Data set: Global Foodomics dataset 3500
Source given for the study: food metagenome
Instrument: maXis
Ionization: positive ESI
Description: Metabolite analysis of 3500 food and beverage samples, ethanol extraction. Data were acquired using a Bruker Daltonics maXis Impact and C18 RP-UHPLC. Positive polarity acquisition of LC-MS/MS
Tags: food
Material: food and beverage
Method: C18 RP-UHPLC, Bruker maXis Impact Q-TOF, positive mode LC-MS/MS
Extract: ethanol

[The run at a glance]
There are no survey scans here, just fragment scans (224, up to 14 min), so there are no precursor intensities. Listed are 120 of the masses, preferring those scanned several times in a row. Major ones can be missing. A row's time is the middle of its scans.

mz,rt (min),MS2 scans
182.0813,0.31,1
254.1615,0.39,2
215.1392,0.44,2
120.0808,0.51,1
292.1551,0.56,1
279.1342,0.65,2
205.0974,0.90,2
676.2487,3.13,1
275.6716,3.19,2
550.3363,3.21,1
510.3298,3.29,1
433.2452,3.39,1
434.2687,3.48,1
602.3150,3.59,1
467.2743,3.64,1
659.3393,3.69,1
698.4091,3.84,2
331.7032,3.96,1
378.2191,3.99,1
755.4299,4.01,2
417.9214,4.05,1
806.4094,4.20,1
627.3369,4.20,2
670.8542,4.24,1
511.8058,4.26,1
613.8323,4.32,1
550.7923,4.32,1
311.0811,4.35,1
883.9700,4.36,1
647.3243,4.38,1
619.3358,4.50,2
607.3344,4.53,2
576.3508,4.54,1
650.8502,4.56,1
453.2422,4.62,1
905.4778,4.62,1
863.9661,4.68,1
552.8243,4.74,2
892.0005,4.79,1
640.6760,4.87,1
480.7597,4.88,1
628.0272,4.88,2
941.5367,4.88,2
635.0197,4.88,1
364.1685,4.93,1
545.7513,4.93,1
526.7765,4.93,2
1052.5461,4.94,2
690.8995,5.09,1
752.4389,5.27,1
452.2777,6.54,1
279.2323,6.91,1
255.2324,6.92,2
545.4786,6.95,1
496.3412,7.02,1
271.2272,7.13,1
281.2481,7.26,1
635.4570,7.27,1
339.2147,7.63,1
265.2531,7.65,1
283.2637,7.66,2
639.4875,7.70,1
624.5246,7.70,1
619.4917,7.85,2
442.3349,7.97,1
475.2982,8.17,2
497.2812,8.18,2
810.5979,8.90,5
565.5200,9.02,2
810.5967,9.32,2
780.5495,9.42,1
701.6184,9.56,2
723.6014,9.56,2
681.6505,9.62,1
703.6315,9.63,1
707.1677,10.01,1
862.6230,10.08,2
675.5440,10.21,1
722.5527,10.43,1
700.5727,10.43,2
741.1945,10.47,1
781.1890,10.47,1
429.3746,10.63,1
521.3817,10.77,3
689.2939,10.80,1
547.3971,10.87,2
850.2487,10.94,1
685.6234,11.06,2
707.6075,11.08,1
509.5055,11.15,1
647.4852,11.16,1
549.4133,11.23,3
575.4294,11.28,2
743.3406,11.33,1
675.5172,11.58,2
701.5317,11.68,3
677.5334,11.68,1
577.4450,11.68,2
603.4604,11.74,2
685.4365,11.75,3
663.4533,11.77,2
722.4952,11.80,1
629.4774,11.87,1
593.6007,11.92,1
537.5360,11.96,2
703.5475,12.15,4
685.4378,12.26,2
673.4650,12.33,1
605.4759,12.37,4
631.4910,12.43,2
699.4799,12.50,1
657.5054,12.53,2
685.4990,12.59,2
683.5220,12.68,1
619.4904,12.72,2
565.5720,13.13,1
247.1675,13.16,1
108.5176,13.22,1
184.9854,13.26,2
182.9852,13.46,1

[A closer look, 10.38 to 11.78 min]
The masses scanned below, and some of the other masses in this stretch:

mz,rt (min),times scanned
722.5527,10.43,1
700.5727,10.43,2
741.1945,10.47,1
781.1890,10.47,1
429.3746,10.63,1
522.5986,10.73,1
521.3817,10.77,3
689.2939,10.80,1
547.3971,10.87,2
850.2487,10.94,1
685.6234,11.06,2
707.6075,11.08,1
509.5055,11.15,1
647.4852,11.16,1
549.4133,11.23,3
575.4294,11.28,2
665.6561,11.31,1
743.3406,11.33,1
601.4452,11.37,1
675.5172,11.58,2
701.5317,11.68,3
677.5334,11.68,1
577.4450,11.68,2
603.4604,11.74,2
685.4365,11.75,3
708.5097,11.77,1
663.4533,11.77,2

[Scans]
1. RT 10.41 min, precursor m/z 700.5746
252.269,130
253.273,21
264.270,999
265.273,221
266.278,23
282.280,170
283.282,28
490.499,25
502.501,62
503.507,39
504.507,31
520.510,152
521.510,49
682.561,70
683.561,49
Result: hexosylceramide; HexCer 18:1;O2/16:0; C40H77NO8; [M+H]+.
Peak assignments:
  252.269 = C17H34N+
  264.270 = C18H34N+
  282.280 = C18H36NO+
  520.510 = C34H66NO2+ (C6H12O6 lost)
  521.510 = C38H65+
  682.561 = C40H76NO7+ (H2O lost)

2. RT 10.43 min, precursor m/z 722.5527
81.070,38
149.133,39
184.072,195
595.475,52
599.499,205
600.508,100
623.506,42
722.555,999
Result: Comes out with scan 1, and the two masses fit one molecule, C40H77NO8, as [M+H]+ there and [M+Na]+ here. Going by this scan only: Low-mass fragments fit 149.133 C11H17+, 81.070 C6H9+.

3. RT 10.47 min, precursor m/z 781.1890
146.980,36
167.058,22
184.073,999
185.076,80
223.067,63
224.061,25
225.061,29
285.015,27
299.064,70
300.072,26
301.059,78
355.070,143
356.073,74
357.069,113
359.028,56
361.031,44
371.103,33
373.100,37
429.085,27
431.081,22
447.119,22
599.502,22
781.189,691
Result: Reads as siloxane background ion. This scan alone may not settle the call.

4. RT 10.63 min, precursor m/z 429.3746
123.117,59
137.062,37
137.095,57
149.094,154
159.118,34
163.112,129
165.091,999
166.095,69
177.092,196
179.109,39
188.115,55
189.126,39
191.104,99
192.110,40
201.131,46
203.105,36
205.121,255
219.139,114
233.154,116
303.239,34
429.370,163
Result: Composition C29H49O2+; not identified further. Likely class: Prenol lipids. This scan alone may not settle the call.
Peak assignments:
  123.117 = C9H15+
  137.095 = C9H13O+
  163.112 = C11H15O+
  165.091 = C10H13O2+
  177.092 = C11H13O2+
  219.139 = C14H19O2+
  233.154 = C15H21O2+ (C14H28 lost)
  429.370 = precursor

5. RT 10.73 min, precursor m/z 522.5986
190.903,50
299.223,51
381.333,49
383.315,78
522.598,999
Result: Ion formula probably C36H76N+.

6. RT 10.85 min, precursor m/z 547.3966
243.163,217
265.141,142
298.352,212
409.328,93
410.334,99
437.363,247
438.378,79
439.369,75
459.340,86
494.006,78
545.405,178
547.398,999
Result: Composition C31H56NaO6+; not identified further. This scan alone may not settle the call.

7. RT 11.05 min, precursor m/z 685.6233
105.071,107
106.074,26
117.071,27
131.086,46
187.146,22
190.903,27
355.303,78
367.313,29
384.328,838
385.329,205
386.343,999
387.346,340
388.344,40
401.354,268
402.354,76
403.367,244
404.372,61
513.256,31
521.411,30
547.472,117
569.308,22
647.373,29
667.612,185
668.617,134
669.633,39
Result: Ion formula probably C44H81N2O3+.
Peak assignments:
  105.071 = C8H9+
  131.086 = C10H11+
  384.328 = C26H42NO+
  386.343 = C26H44NO+
  401.354 = C26H45N2O+
  403.367 = C26H47N2O+
  667.612 = C44H79N2O2+ (H2O lost)
Structure candidates for C44H80N2O3 [M+H]+, most likely first:
  CCCCCCCCCCCCCCCCCC(=O)NCc1cccc(CNC(=O)CCCCCCCCCCC(O)CCCCCC)c1 (0.26)
  something else (0.74)

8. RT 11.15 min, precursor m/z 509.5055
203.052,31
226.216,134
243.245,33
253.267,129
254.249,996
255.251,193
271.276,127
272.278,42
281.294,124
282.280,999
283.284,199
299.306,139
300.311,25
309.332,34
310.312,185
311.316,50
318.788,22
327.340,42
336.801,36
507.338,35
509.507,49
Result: [M+H]+ of C32H64N2O2; a weak lead is N-[2-(tetradecanoylamino)ethyl]hexadecanamide, CCCCCCCCCCCCCCCC(=O)NCCNC(=O)CCCCCCCCCCCCC or something close to it. This scan alone may not settle the call.
Peak assignments:
  226.216 = C14H28NO+
  254.249 = C16H32NO+
  282.280 = C18H36NO+
  299.306 = C18H39N2O+
  509.507 = precursor

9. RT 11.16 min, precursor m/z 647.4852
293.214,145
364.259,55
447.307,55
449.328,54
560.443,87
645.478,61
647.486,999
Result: Ion formula probably C37H68NaO7+. This scan alone may not settle the call.

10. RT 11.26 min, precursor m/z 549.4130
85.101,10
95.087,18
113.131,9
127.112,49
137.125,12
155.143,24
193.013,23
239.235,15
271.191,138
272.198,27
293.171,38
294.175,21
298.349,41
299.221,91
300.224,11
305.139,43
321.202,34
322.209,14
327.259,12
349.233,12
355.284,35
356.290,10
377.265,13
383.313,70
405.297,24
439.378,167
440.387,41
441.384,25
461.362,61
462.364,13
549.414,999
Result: Ion formula probably C31H58NaO6+.
Peak assignments:
  85.101 = C6H13+
  127.112 = C8H15O+
  155.143 = C10H19O+
  271.191 = C15H27O4+
  299.221 = C17H31O4+
  355.284 = C21H39O4+ (C10H19NaO2 lost)
  383.313 = C21H44NaO4+ (C10H14O2 lost)
  405.297 = C23H42NaO4+ (C8H16O2 lost)
  549.414 = precursor

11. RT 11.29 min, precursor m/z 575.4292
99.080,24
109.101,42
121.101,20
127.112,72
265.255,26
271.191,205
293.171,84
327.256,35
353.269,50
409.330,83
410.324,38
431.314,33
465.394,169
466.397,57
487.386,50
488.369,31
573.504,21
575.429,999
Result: C33H60NaO6+; most likely C33H60O6 as [M+Na]+. No structure assigned. Likely class: Glycerolipids.
Peak assignments:
  99.080 = C6H11O+
  109.101 = C8H13+
  121.101 = C9H13+
  127.112 = C8H15O+
  271.191 = C15H27O4+
  353.269 = C21H37O4+
  409.330 = C23H46NaO4+ (C10H14O2 lost)
  431.314 = C25H44NaO4+ (C8H16O2 lost)
  575.429 = precursor

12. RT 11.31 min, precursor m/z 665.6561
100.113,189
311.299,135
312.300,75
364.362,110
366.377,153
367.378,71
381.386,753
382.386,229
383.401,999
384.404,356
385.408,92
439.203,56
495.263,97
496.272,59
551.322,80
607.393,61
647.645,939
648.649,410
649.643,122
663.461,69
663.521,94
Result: Candidate ion formulas, none certain: C42H85N2O3+, score 0.94. The first would be C42H84N2O3 as [M+H]+. Under C42H85N2O3+: assigned ions: 647.645 C42H83N2O2+, 383.401 C24H51N2O+, 381.386 C24H49N2O+, 100.113 C6H14N+. Mass differences fit H2O to 647.645.

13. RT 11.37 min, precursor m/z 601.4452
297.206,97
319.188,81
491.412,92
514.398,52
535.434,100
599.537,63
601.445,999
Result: Ion formula probably C35H62NaO6+.
Peak assignments:
  297.206 = C17H29O4+
  319.188 = C17H28NaO4+
  491.412 = C31H55O4+ (C4H7NaO2 lost)
  514.398 = C31H55NaO4+•
  535.434 = C31H60NaO5+ (C4H2O lost)
  601.445 = precursor

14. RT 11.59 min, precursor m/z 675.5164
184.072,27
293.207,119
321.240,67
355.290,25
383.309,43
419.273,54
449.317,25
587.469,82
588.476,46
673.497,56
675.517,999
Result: Ion formula probably C39H72NaO7+. This scan alone may not settle the call.

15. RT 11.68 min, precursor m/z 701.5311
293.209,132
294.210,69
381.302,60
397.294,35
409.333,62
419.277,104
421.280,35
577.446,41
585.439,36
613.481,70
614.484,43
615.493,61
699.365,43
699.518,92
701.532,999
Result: Ion formula probably C41H74NaO7+.
Peak assignments:
  293.209 = C16H30NaO3+
  381.302 = C23H41O4+
  409.333 = C25H45O4+
  419.277 = C23H40NaO5+
  613.481 = C37H66NaO5+ (C4H8O2 lost)
  701.532 = precursor

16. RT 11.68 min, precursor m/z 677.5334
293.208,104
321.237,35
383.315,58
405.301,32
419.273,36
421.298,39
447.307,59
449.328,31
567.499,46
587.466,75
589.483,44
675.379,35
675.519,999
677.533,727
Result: Ion formula probably C39H74NaO7+.

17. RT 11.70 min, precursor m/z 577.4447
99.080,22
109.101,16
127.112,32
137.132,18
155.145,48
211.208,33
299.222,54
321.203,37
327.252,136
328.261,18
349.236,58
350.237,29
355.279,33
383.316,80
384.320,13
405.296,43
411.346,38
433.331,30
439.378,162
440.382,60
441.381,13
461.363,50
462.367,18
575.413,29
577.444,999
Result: Ion formula probably C33H62NaO6+.
Peak assignments:
  109.101 = C8H13+
  127.112 = C8H15O+
  137.132 = C10H17+
  299.222 = C17H31O4+
  321.203 = C17H30NaO4+
  349.236 = C19H34NaO4+
  383.316 = C23H43O4+ (C10H19NaO2 lost)
  433.331 = C25H46NaO4+ (C8H16O2 lost)
  577.444 = precursor

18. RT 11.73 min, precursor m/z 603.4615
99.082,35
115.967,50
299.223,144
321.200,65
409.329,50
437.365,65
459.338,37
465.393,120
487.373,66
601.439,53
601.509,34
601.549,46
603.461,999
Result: Composition C35H64NaO6+; not identified further. This scan alone may not settle the call.

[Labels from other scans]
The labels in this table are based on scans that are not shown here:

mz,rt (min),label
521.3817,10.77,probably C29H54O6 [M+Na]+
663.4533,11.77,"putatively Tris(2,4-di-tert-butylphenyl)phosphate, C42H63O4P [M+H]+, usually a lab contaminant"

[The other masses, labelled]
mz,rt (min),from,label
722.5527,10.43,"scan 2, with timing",probably [M+Na]+ of the molecule that gives 700.5727 (HexCer 18:1;O2/16:0)
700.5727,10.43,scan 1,"HexCer 18:1;O2/16:0, C40H77NO8 [M+H]+"
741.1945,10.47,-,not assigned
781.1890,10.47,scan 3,probably a siloxane background ion
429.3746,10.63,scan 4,probably C29H49O2+
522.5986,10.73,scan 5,tentatively C36H76N+
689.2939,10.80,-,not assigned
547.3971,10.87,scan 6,probably C31H56NaO6+
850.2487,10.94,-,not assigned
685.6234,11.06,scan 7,tentatively C44H81N2O3+
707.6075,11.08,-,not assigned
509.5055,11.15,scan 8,"tentatively N-[2-(tetradecanoylamino)ethyl]hexadecanamide or an isomer, C32H64N2O2 [M+H]+, usually a lab contaminant"
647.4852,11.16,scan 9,tentatively C37H68NaO7+
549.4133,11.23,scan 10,tentatively C31H58NaO6+
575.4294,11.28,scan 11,probably C33H60O6 [M+Na]+
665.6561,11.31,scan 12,not assigned
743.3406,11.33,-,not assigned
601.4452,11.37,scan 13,tentatively C35H62NaO6+
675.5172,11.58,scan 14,tentatively C39H72NaO7+
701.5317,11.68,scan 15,tentatively C41H74NaO7+
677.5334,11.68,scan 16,tentatively C39H74NaO7+
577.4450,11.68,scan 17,tentatively C33H62NaO6+
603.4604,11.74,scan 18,probably C35H64NaO6+
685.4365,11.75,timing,"probably [M+Na]+ of the molecule that gives 663.4533 (putatively Tris(2,4-di-tert-butylphenyl)phosphate), usually a lab contaminant"
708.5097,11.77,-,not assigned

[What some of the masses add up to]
- At 10.43 min, 2 masses probably come from one molecule, HexCer 18:1;O2/16:0 (C40H77NO8): 700.5727 [M+H]+ and 722.5527 [M+Na]+.
- At 11.77 min, 2 masses probably come from one molecule, putatively Tris(2,4-di-tert-butylphenyl)phosphate (C42H63O4P), usually a lab contaminant: 663.4533 [M+H]+ and 685.4365 [M+Na]+.